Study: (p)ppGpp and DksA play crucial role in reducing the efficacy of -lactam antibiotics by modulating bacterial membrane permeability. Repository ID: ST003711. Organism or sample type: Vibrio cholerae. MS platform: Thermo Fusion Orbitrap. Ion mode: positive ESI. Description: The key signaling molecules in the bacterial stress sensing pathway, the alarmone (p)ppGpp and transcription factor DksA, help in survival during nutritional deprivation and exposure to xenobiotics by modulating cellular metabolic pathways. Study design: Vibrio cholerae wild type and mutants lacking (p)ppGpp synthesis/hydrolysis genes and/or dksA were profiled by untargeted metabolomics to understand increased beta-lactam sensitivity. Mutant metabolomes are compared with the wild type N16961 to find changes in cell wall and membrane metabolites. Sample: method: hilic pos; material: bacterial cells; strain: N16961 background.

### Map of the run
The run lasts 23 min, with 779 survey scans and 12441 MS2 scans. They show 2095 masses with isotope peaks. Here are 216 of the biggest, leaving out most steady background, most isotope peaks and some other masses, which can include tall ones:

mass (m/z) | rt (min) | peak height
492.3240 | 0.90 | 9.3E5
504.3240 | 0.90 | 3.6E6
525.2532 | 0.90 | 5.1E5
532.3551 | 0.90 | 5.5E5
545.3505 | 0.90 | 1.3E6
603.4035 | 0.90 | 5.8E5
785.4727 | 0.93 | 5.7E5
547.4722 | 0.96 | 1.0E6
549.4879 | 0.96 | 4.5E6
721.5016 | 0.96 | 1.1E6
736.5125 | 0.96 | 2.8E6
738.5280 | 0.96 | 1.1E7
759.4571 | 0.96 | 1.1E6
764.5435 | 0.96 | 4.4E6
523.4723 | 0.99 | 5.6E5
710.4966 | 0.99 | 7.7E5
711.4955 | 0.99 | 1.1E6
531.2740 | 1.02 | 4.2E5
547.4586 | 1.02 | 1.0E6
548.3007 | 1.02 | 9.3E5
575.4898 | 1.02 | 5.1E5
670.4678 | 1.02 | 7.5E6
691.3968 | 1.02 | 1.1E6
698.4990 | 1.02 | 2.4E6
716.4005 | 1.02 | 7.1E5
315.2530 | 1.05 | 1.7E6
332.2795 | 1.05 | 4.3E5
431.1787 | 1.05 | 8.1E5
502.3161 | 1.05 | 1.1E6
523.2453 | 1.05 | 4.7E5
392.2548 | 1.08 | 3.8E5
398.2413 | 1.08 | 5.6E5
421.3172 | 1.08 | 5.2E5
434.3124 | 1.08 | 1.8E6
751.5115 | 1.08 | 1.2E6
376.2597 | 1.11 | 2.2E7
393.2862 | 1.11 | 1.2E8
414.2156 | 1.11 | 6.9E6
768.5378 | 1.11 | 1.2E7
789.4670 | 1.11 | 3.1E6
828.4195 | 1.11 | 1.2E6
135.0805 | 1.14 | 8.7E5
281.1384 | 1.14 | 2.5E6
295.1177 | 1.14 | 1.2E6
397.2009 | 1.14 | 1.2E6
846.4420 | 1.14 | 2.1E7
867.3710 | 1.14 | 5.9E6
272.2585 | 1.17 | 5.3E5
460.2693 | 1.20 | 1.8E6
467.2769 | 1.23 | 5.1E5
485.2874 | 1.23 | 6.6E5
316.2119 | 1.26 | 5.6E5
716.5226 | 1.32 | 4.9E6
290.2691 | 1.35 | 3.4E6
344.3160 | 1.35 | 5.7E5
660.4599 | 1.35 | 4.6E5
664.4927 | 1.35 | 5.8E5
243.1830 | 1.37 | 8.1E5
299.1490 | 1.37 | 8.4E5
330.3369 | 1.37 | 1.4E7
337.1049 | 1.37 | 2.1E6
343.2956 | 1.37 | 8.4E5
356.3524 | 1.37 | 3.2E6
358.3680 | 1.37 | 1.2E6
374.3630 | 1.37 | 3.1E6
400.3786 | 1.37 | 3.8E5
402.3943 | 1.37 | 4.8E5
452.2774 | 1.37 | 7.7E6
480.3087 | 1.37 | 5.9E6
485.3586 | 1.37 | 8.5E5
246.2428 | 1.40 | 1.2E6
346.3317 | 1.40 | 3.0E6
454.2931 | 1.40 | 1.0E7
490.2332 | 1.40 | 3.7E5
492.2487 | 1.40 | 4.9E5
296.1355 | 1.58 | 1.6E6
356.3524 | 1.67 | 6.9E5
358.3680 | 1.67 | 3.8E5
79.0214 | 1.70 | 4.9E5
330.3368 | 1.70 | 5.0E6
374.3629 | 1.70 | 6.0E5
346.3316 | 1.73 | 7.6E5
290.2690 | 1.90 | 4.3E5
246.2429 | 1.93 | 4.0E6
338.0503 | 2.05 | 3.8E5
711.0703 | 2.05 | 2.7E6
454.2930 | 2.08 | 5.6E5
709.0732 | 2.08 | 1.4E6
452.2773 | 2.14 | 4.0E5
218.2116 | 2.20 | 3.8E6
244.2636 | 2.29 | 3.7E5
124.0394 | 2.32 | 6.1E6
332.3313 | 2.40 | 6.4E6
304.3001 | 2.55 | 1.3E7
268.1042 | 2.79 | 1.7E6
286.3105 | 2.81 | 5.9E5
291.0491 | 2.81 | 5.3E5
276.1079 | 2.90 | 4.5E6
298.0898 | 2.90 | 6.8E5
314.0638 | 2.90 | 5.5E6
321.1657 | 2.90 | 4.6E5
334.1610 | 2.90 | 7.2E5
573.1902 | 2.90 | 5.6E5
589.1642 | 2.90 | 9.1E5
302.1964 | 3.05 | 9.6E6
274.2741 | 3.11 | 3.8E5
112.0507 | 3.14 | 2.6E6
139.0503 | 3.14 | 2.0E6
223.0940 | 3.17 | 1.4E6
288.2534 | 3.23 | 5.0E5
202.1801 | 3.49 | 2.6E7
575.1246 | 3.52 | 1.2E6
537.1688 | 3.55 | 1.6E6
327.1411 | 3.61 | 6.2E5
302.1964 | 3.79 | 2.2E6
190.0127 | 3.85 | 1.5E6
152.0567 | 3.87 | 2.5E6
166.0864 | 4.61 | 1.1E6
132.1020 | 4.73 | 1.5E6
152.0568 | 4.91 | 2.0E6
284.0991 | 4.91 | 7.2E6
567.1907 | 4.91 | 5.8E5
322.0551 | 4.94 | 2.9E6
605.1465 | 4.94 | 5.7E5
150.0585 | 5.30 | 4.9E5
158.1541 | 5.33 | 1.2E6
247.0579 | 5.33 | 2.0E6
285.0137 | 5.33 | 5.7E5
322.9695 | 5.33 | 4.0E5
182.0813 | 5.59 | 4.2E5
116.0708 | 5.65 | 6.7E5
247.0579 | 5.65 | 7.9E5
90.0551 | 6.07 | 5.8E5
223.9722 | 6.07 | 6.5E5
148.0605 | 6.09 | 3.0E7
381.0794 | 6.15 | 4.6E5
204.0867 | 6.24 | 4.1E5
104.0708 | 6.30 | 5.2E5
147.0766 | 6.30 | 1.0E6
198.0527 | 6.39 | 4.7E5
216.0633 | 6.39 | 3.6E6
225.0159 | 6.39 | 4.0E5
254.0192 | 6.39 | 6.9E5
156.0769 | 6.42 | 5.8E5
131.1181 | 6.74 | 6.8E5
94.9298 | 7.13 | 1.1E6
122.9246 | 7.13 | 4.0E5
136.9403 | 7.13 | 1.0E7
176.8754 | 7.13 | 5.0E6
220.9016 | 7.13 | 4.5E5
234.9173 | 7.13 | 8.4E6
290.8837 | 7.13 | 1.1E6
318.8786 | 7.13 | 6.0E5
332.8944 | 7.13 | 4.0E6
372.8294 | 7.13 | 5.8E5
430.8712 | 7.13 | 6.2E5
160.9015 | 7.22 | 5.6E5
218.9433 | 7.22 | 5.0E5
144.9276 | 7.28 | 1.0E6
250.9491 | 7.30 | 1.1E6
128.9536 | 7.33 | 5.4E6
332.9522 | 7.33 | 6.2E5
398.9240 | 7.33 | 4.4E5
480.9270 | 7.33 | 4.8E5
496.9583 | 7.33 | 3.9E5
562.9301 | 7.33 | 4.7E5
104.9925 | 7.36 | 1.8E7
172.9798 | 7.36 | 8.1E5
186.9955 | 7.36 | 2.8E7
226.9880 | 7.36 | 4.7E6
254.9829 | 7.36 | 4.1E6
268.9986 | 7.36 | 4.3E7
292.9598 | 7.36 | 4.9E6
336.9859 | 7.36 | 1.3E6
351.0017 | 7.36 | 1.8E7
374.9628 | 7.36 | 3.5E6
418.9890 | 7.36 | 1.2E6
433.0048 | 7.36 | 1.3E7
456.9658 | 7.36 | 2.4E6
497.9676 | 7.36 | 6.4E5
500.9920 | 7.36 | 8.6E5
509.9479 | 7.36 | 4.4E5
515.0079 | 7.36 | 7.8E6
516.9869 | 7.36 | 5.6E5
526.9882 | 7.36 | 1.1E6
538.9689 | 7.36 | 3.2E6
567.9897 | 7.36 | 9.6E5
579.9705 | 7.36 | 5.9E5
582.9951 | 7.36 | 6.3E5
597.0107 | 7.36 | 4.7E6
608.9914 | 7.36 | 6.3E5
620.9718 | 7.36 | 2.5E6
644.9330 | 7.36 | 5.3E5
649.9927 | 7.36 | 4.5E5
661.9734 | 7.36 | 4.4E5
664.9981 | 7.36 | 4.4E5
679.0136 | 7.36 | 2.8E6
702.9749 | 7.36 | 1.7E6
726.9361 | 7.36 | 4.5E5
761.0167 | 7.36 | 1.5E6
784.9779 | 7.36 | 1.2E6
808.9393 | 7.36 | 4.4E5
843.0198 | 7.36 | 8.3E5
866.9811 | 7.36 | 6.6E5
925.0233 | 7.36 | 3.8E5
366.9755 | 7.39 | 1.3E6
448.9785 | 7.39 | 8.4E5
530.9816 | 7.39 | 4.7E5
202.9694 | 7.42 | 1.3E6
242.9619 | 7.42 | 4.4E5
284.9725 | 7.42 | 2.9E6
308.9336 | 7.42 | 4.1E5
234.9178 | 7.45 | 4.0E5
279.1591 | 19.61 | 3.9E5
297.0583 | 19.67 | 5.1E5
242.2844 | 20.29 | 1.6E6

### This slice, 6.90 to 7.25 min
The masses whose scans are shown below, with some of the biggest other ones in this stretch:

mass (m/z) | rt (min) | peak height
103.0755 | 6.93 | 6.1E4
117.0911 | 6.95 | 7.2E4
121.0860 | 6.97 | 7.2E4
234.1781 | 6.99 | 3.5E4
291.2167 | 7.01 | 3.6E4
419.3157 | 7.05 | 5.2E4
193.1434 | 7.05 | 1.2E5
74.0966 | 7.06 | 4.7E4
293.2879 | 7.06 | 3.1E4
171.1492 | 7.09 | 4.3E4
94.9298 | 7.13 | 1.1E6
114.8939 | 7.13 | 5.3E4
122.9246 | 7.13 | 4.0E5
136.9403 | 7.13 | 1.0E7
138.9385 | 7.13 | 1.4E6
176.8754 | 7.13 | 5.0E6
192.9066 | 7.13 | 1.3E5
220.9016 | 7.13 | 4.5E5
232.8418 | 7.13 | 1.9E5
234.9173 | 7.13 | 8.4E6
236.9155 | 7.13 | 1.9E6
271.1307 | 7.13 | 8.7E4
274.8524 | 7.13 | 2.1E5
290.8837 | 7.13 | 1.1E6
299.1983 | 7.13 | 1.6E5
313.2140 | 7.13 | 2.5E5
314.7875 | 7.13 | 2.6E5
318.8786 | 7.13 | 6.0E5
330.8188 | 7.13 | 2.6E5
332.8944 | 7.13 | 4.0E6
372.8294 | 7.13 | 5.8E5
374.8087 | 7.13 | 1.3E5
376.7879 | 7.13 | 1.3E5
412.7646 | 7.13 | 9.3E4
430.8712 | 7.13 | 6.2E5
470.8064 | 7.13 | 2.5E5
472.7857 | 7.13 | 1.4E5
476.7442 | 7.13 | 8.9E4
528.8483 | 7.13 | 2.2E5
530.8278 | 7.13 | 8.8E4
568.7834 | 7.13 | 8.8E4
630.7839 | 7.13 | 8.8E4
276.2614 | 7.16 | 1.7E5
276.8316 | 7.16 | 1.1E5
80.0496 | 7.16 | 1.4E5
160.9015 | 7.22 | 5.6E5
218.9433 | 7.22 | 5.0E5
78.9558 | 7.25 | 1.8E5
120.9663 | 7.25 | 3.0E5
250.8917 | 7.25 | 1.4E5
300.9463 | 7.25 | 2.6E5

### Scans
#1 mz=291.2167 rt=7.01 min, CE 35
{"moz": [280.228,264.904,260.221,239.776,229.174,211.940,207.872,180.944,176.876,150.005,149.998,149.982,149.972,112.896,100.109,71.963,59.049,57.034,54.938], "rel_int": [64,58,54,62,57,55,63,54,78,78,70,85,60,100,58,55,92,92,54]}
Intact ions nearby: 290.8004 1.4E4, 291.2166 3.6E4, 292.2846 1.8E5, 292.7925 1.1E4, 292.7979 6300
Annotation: Ion formula probably C15H31O5+. This scan alone may not settle the call. Much of the strong signal is not assigned to this ion.

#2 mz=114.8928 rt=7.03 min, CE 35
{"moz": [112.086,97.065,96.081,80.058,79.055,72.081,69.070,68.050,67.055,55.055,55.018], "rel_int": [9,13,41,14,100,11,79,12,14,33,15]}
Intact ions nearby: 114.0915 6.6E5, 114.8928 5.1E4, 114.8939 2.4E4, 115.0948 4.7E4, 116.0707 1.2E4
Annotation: No formula scored well. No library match. The spectrum may be mixed.

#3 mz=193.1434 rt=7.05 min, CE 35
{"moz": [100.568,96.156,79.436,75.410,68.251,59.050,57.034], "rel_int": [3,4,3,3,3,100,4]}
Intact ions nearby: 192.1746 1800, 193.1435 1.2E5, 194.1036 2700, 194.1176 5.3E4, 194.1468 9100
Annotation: C9H21O4+; most likely C9H20O4 as [M+H]+. No structure assigned. Class: Organooxygen compounds.
Peak assignments: 59.050 C3H7O+; 57.034 C3H5O+
Candidates for C9H20O4 [M+H]+, with the chance of each: 2-[2-(2-hydroxypropoxy)propoxy]propan-1-ol, CC(O)COC(C)COC(C)CO (0.19); 1-[2-(2-hydroxypropoxy)propoxy]propan-2-ol, CC(O)COCC(C)OCC(C)O (0.10); 3-[3-(3-hydroxypropoxy)propoxy]propan-1-ol, OCCCOCCCOCCCO (0.07); none of these (0.64)

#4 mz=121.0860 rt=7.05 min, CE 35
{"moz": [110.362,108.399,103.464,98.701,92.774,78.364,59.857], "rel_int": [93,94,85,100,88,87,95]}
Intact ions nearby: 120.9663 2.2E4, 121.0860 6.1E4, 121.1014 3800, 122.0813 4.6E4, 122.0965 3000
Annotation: The ion is C5H13O3+. This scan alone may not settle the call. Much of the strong signal is not assigned to this ion.

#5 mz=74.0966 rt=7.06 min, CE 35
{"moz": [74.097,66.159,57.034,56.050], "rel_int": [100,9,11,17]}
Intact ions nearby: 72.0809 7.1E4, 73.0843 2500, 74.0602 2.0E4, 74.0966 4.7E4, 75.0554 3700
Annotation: The ion is C4H12N+.

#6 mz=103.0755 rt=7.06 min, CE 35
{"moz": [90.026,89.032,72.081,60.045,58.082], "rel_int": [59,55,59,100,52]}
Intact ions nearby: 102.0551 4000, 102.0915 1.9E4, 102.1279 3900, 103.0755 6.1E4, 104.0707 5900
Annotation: C5H11O2+; most likely C5H10O2 as [M+H]+. No structure assigned. Much of the strong signal is not assigned to this ion.

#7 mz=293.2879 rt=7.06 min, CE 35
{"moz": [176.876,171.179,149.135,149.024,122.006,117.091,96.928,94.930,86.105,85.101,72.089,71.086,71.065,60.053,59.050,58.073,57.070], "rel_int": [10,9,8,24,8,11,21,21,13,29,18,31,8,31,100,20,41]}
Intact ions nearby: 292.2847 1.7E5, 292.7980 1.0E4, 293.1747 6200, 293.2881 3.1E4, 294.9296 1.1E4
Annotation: C16H38NO3+; most likely C16H34O3 as [M+NH4]+. No structure assigned. The selected precursor is its M+1 isotope peak.

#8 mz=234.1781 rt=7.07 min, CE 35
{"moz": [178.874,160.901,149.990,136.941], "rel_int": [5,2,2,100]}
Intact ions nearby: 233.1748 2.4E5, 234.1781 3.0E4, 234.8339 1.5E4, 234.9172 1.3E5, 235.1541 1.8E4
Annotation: Ion formula probably C12H25O4+. The selected precursor is its M+1 isotope peak. The spectrum may be mixed.

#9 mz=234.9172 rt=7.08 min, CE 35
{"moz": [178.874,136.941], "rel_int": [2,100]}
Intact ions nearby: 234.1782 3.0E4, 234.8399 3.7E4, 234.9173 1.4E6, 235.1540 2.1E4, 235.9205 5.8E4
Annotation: Likely inorganic or metal-containing ion. This scan alone may not settle the call.

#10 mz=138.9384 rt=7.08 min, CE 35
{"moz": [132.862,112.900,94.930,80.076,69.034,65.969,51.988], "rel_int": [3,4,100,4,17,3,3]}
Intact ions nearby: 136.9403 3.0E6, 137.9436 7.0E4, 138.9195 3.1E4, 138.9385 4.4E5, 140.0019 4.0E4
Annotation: Likely inorganic or metal-containing ion.

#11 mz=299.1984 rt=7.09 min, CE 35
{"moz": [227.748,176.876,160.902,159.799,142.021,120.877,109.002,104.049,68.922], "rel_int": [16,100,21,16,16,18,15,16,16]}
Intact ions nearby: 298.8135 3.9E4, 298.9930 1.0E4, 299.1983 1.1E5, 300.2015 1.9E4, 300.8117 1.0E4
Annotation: The ion is C15H32KO3+. This ion alone may not settle the call. Much of the strong signal is not assigned to this ion.

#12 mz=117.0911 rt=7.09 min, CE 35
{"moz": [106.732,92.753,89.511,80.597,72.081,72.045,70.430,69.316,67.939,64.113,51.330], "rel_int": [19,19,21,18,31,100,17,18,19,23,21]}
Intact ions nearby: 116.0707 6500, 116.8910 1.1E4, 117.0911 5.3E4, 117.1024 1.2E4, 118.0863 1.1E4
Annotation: C6H13O2+; most likely C6H12O2 as [M+H]+. No structure assigned. Much of the strong signal is not assigned to this ion.

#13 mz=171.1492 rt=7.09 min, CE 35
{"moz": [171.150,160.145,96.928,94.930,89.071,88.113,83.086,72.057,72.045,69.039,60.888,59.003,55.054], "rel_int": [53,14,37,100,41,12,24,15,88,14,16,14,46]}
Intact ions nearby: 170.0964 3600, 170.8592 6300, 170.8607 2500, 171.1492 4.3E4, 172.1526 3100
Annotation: Tentatively 3-Cyclohexyl-1,1-dimethylurea, CN(C)C(=O)NC1CCCCC1 (C9H18N2O, [M+H]+).
Peak assignments: 171.150 C9H19N2O+ (precursor); 89.071 C3H9N2O+ (loss of C6H10); 88.113 C5H14N+ (loss of C4H5NO); 83.086 C6H11+ (loss of C3H8N2O); 72.045 C3H6NO+ (loss of C6H13N); 55.054 C4H7+
Candidates for C9H18N2O [M+H]+, with the chance of each: 3-Cyclohexyl-1,1-dimethylurea, CN(C)C(=O)NC1CCCCC1 (0.57); N,N,4,4,6-pentamethyl-5,6-dihydro-1,3-oxazin-2-amine, CC1CC(C)(C)N=C(N(C)C)O1 (0.05); none of these (0.38)

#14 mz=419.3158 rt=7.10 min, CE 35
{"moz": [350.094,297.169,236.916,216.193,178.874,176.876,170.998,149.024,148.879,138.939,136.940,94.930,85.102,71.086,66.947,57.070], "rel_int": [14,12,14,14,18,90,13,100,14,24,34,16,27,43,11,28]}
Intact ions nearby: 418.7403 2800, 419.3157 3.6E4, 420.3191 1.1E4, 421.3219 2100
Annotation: C26H43O4+; most likely C26H42O4 as [M+H]+. No structure assigned. Much of the strong signal is not assigned to this ion.

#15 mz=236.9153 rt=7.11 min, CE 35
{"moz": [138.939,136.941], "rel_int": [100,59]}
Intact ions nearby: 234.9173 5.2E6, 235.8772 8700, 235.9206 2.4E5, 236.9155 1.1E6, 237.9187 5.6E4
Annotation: Ion formula probably C3H4NaO5P2S+. This scan alone may not settle the call.

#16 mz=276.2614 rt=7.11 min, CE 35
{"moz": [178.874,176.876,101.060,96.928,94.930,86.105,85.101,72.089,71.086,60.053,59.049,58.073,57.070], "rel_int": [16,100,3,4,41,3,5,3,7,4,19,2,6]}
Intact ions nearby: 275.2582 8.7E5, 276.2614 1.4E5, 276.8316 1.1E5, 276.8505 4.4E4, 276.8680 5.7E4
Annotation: The ion is C16H35O3+. The selected precursor is its M+1 isotope peak. The spectrum may be mixed.

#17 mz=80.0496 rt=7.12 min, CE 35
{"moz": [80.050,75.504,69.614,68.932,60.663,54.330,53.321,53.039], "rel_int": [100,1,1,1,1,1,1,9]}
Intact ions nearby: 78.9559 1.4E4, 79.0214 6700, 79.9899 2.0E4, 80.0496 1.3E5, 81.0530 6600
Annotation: The ion is C5H6N+. This scan alone may not settle the call.
Peak assignments: 80.050 C5H6N+ (precursor); 53.039 C4H5+ (loss of HCN)

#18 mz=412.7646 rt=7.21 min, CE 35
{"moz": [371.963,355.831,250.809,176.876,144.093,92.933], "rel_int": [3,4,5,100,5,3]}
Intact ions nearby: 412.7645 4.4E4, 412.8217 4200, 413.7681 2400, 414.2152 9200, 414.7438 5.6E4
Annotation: Likely inorganic or metal-containing ion.

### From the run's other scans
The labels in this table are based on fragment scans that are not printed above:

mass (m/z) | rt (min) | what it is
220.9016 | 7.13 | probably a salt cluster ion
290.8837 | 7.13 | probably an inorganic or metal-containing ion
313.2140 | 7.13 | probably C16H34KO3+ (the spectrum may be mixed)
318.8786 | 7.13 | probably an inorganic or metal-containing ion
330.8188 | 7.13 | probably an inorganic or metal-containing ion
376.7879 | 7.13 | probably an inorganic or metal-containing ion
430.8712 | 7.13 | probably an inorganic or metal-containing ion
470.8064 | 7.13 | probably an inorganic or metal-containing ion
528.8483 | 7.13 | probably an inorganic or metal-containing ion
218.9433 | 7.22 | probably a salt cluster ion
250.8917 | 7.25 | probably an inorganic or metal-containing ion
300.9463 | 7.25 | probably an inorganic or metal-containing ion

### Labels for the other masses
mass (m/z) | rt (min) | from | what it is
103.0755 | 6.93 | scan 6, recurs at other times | probably C5H10O2 [M+H]+ (the spectrum may be mixed) (perhaps background, or a peak's tail)
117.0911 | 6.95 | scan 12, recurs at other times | probably C6H12O2 [M+H]+ (the spectrum may be mixed) (perhaps background, or a peak's tail)
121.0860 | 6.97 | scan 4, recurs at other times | probably C5H13O3+ (the spectrum may be mixed) (perhaps background, or a peak's tail)
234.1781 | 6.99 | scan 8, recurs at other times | perhaps an isotope peak of C12H25O4+ (perhaps background, or a peak's tail)
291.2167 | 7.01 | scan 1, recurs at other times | tentatively C15H31O5+ (the spectrum may be mixed) (perhaps background, or a peak's tail)
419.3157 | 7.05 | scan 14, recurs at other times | probably C26H42O4 [M+H]+ (the spectrum may be mixed) (perhaps background, or a peak's tail)
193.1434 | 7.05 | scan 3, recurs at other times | probably C9H20O4 [M+H]+ (perhaps background, or a peak's tail)
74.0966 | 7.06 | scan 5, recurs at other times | probably C4H12N+ (perhaps background, or a peak's tail)
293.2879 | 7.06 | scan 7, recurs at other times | perhaps an isotope peak of C16H38NO3+ (perhaps background, or a peak's tail)
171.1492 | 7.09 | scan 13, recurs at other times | tentatively 3-Cyclohexyl-1,1-dimethylurea, C9H18N2O [M+H]+ (perhaps background, or a peak's tail)
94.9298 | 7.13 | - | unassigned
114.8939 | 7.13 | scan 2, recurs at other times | unassigned (perhaps background, or a peak's tail)
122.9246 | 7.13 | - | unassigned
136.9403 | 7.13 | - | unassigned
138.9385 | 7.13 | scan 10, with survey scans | probably an isotope peak of 136.9403
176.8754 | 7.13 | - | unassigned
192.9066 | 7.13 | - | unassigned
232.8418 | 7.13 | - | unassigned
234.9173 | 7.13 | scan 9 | probably an inorganic or metal-containing ion
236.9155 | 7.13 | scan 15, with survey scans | probably an isotope peak of 234.9173, and not the ion that its scan alone suggests
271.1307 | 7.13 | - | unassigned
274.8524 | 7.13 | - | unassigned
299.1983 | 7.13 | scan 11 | probably C15H32KO3+ (the spectrum may be mixed)
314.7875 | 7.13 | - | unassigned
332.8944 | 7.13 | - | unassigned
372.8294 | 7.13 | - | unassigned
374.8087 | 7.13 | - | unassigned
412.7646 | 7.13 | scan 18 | probably an inorganic or metal-containing ion
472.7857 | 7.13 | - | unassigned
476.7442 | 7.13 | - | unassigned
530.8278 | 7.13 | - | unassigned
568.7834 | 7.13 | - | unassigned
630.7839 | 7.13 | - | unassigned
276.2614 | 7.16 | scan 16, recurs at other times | perhaps an isotope peak of C16H35O3+ (perhaps background, or a peak's tail)
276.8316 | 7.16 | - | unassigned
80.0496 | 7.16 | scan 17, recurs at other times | probably C5H6N+ (perhaps background, or a peak's tail)
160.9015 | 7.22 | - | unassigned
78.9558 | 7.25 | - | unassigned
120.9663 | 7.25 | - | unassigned